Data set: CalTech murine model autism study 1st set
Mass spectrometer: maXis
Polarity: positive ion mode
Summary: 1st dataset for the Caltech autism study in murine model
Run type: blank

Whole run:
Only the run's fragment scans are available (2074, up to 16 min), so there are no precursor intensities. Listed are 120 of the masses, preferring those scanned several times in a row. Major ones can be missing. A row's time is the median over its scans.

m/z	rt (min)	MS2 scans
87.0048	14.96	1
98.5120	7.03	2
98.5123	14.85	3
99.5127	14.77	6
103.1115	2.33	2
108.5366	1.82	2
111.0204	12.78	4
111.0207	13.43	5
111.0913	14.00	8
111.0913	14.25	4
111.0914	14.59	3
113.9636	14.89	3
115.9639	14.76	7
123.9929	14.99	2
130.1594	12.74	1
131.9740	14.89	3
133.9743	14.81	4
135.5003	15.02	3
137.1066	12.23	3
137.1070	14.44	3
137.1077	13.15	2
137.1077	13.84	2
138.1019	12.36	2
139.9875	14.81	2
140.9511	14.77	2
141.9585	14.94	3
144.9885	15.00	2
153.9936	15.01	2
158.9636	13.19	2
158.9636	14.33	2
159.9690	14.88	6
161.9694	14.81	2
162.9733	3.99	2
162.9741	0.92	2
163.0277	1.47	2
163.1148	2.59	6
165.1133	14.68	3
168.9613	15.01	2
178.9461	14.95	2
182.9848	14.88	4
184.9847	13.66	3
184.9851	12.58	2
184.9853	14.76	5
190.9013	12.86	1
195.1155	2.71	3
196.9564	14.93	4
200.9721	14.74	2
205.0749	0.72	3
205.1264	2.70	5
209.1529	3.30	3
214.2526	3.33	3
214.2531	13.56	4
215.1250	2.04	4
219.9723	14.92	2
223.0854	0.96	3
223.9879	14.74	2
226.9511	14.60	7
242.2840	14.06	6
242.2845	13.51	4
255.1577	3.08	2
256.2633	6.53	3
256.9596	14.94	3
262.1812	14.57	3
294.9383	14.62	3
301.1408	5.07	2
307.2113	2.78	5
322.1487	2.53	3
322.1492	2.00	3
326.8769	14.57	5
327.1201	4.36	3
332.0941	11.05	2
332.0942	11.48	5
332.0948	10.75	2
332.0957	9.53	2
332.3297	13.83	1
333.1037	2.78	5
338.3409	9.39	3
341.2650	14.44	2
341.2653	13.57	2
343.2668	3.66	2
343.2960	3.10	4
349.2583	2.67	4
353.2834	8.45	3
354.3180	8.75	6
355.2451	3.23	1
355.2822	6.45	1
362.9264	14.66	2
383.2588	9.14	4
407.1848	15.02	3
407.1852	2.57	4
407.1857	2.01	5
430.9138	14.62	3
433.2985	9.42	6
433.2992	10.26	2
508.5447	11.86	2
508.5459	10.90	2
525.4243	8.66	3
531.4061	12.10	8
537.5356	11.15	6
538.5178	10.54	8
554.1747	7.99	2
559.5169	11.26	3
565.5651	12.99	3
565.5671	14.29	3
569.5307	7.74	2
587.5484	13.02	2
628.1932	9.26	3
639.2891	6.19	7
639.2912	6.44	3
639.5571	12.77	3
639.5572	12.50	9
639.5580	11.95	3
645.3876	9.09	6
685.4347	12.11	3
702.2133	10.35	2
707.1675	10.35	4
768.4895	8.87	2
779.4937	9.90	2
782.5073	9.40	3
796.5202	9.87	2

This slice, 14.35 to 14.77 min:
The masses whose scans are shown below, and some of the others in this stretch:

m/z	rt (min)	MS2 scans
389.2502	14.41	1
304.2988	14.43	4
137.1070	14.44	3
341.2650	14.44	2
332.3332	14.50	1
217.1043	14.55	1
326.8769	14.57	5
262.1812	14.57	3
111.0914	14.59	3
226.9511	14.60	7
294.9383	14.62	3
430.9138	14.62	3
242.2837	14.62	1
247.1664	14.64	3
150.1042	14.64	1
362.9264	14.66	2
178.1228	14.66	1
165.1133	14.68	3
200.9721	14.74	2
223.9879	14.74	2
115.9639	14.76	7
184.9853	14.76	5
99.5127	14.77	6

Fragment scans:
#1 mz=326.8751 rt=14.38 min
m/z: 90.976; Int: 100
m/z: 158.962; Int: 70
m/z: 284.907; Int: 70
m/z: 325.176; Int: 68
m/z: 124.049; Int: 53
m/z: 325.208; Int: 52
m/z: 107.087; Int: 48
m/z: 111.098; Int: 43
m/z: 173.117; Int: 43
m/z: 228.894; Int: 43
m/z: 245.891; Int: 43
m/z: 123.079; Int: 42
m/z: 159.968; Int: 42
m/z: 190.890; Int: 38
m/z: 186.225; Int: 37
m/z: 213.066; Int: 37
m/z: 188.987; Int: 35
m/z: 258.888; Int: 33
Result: Reads as inorganic or metal-containing ion. This scan alone may not settle the call.

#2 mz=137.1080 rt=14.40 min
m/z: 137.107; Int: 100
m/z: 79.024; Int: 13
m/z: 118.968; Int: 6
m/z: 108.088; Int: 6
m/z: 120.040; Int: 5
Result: Ion formula probably C8H13N2+. This scan alone may not settle the call.

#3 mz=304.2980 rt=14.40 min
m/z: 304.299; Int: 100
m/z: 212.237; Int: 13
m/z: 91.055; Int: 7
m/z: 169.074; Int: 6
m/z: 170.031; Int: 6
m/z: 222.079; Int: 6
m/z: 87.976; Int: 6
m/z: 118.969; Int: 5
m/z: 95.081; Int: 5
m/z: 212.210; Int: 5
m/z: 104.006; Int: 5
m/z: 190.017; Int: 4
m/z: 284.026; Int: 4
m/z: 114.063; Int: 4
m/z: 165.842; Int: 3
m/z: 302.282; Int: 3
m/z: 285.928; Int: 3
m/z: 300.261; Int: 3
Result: [M]+ of C21H38N: Benzododecinium, CCCCCCCCCCCC[N+](C)(C)Cc1ccccc1, or an isomer much like it.

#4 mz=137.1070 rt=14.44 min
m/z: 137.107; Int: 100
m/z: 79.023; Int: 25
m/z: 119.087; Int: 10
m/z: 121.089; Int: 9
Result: Likely formula C8H12N2 ([M+H]+, ion C8H13N2+).

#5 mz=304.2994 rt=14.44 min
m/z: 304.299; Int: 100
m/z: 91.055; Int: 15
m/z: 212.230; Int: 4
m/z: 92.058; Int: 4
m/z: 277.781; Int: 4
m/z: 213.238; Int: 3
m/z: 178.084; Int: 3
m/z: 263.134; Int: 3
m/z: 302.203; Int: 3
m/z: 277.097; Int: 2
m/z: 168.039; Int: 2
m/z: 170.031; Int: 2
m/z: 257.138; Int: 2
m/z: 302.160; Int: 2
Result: Ion formula probably C21H38N+.

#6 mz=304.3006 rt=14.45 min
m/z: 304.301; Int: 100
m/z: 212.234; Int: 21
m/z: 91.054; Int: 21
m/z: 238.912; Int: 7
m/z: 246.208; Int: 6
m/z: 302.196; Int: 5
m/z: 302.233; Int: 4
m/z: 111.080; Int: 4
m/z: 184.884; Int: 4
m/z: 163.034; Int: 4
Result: Ion formula probably C21H38N+.

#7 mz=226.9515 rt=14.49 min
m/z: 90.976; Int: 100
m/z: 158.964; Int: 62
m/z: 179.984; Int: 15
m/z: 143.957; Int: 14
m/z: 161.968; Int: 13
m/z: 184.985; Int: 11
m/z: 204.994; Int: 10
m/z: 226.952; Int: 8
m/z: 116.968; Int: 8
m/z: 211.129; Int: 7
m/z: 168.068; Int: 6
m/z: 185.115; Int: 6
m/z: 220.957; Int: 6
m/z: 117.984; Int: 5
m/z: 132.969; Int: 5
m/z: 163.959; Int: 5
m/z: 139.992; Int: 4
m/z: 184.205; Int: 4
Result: Reads as salt cluster ion.

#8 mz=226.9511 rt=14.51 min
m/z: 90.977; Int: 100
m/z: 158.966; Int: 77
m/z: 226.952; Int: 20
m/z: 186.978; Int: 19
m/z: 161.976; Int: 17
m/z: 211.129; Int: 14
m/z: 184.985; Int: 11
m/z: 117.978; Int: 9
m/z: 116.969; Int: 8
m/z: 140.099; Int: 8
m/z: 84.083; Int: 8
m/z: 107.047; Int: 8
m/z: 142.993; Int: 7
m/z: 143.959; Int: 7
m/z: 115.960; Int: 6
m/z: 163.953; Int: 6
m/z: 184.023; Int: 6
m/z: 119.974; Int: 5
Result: Reads as salt cluster ion.

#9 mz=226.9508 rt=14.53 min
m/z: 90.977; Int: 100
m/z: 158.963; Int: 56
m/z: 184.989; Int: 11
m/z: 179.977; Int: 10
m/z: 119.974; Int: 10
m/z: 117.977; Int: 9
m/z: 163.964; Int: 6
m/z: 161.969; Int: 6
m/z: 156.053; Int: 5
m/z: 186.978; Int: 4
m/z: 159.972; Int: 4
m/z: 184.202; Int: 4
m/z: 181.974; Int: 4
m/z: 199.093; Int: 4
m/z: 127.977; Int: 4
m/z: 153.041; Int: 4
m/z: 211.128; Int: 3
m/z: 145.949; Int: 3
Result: Reads as salt cluster ion.

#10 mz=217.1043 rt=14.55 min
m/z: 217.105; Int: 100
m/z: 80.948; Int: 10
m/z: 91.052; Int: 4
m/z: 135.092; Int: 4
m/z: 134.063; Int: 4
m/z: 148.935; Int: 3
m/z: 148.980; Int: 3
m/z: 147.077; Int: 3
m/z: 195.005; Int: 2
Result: Reads as inorganic or metal-containing ion. This scan alone may not settle the call.

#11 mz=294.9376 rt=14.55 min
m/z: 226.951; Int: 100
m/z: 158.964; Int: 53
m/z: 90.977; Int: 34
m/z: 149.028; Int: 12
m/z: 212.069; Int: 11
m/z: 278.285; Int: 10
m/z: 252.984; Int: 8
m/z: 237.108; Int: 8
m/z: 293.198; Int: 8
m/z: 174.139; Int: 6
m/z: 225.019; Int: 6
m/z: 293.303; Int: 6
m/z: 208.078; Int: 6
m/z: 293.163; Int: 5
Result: Reads as salt cluster ion.

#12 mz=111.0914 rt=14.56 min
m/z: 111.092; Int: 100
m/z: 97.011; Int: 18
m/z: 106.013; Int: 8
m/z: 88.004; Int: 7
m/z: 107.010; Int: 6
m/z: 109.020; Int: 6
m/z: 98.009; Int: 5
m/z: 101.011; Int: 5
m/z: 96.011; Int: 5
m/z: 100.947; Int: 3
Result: Ion formula probably C6H11N2+. This scan alone may not settle the call.

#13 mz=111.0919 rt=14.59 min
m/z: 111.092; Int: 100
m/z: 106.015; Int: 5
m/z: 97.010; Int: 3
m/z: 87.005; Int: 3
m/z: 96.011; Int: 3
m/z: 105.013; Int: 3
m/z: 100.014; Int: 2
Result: Ion formula C6H11N2+; adduct and structure open. This scan alone may not settle the call.

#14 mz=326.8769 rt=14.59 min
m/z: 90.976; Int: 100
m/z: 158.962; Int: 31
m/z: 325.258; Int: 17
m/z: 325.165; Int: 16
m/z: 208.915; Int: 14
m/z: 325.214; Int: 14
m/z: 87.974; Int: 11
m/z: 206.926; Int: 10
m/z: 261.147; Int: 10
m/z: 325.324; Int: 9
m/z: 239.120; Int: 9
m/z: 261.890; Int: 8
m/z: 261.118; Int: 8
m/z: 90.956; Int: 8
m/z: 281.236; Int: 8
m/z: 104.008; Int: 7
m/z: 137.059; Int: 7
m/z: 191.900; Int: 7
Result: Probably not a sample metabolite as such: salt cluster ion, C2H4O4Cl2F3Na3K+. This scan alone may not settle the call.

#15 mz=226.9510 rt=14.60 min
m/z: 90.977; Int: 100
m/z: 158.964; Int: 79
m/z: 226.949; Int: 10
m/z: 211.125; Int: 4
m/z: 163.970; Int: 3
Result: Reads as salt cluster ion.

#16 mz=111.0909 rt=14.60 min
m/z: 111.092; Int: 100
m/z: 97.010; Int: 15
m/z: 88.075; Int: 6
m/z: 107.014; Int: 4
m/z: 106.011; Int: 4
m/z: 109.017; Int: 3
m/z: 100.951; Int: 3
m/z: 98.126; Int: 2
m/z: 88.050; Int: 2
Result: Ion formula probably C6H11N2+.

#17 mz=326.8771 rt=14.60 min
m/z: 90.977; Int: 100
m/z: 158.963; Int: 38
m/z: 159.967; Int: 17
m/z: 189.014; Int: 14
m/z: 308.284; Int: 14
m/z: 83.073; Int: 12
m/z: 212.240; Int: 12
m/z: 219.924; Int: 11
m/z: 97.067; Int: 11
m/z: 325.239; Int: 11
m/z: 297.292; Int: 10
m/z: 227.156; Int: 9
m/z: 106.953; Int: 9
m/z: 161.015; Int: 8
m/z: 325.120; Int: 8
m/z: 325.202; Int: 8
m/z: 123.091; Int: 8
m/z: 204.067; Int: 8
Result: Probably not a sample metabolite as such: salt cluster ion, C2H4O4Cl2F3Na3K+. This scan alone may not settle the call.

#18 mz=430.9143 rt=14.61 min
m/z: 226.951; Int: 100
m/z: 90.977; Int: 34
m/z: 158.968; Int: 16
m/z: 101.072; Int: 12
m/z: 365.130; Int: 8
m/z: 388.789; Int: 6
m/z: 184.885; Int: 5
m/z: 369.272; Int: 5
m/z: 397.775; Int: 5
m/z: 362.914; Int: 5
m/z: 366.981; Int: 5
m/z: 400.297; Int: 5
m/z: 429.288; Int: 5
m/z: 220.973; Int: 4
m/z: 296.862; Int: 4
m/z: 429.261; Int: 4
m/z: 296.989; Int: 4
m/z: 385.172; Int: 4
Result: Reads as salt cluster ion. This scan alone may not settle the call.

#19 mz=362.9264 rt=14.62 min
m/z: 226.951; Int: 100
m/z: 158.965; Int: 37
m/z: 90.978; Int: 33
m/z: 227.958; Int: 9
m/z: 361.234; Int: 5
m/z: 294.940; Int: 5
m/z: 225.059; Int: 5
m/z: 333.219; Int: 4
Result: Reads as salt cluster ion.

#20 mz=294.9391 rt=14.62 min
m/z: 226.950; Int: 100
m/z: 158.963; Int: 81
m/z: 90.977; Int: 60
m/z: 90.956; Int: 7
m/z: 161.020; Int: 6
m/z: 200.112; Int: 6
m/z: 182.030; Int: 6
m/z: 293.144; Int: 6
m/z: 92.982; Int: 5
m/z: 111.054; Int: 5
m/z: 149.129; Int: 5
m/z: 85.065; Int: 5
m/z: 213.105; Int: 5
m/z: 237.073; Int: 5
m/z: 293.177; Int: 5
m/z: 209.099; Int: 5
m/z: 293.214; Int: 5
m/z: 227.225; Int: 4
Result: Reads as salt cluster ion.

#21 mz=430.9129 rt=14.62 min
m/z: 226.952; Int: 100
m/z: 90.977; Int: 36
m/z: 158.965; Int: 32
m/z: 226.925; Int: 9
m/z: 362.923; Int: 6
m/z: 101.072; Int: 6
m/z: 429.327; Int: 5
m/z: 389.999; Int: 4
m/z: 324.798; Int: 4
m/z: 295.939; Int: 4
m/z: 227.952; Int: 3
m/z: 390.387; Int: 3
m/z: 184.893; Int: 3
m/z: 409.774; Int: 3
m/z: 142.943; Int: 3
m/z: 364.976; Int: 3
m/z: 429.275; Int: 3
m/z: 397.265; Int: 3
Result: Reads as salt cluster ion.

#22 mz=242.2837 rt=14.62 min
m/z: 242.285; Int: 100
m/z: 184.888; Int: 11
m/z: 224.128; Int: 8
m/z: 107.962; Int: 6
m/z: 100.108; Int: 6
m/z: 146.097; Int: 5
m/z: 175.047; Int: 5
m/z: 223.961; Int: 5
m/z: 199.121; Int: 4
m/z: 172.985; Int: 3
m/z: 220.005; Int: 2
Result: Ion formula probably C16H36N+.

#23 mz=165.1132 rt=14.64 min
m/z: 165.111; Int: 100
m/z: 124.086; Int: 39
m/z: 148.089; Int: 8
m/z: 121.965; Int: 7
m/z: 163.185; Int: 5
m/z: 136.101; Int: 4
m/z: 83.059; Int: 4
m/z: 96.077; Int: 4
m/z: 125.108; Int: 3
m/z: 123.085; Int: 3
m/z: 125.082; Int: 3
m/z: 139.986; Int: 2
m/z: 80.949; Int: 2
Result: Ranked ion formulas (unconfirmed): C8H13N4+ 0.81. Assuming C8H13N4+: assigned ions: 125.108 C7H13N2+, 125.082 C5H9N4+, 124.086 C6H10N3+, 83.059 C4H7N2+.

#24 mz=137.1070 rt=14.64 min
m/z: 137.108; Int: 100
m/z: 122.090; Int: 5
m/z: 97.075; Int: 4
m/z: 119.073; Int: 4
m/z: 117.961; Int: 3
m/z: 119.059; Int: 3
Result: Likely formula C8H12N2 ([M+H]+, ion C8H13N2+).

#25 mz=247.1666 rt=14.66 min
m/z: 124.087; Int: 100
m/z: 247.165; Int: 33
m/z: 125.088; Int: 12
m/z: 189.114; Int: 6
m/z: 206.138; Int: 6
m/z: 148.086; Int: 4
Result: Ion formula probably C12H19N6+.
Assigned peaks: 247.165: C12H19N6+ (precursor); 206.138: C10H16N5+ loss of C2H3N; 189.114: C10H13N4+ loss of C2H6N2; 148.086: C8H10N3+ loss of C4H9N3; 124.087: C6H10N3+

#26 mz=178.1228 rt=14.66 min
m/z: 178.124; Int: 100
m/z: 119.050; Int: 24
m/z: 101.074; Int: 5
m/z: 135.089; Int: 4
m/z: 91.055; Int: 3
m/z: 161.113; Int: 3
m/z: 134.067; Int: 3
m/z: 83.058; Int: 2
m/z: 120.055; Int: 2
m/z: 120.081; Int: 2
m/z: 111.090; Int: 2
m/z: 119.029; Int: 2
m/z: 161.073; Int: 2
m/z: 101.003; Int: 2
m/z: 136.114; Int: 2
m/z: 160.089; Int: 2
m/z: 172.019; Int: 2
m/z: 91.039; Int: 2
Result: Ranked ion formulas (unconfirmed): C11H16NO+ 0.19. Neutral losses: C3H9N to 119.050. Small ions: 120.081 C8H10N+.

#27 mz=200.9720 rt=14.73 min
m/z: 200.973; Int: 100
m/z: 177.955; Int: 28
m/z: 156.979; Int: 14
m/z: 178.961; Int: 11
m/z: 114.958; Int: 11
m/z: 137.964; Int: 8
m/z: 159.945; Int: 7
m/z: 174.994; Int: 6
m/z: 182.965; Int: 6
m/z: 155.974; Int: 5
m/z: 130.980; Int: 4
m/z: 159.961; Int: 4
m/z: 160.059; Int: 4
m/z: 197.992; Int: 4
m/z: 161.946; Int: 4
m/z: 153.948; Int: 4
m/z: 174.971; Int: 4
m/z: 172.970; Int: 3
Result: Reads as inorganic or metal-containing ion. This scan alone may not settle the call.

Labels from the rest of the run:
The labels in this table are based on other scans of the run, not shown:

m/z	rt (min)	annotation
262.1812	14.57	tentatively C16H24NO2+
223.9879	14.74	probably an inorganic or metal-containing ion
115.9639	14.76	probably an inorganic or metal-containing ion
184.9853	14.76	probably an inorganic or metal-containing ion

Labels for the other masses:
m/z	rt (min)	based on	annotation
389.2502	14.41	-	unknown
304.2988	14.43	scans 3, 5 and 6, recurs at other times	likely Benzododecinium or an isomer, C21H38N [M]+, usually a lab contaminant (perhaps background, or a peak's tail)
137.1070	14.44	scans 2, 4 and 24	probably C8H12N2 [M+H]+
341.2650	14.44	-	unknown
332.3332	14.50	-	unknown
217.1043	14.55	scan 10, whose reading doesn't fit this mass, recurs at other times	unknown (perhaps background, or a peak's tail)
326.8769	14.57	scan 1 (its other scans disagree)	probably an inorganic or metal-containing ion
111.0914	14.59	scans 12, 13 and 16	tentatively C6H11N2+
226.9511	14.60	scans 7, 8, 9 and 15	probably a salt cluster ion
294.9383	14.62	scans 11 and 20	probably a salt cluster ion
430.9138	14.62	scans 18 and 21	probably a salt cluster ion
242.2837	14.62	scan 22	tentatively C16H36N+
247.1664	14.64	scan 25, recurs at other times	tentatively C12H19N6+ (perhaps background, or a peak's tail)
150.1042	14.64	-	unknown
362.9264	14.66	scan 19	probably a salt cluster ion
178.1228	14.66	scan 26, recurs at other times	unknown (perhaps background, or a peak's tail)
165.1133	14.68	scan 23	unknown
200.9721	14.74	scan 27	probably an inorganic or metal-containing ion
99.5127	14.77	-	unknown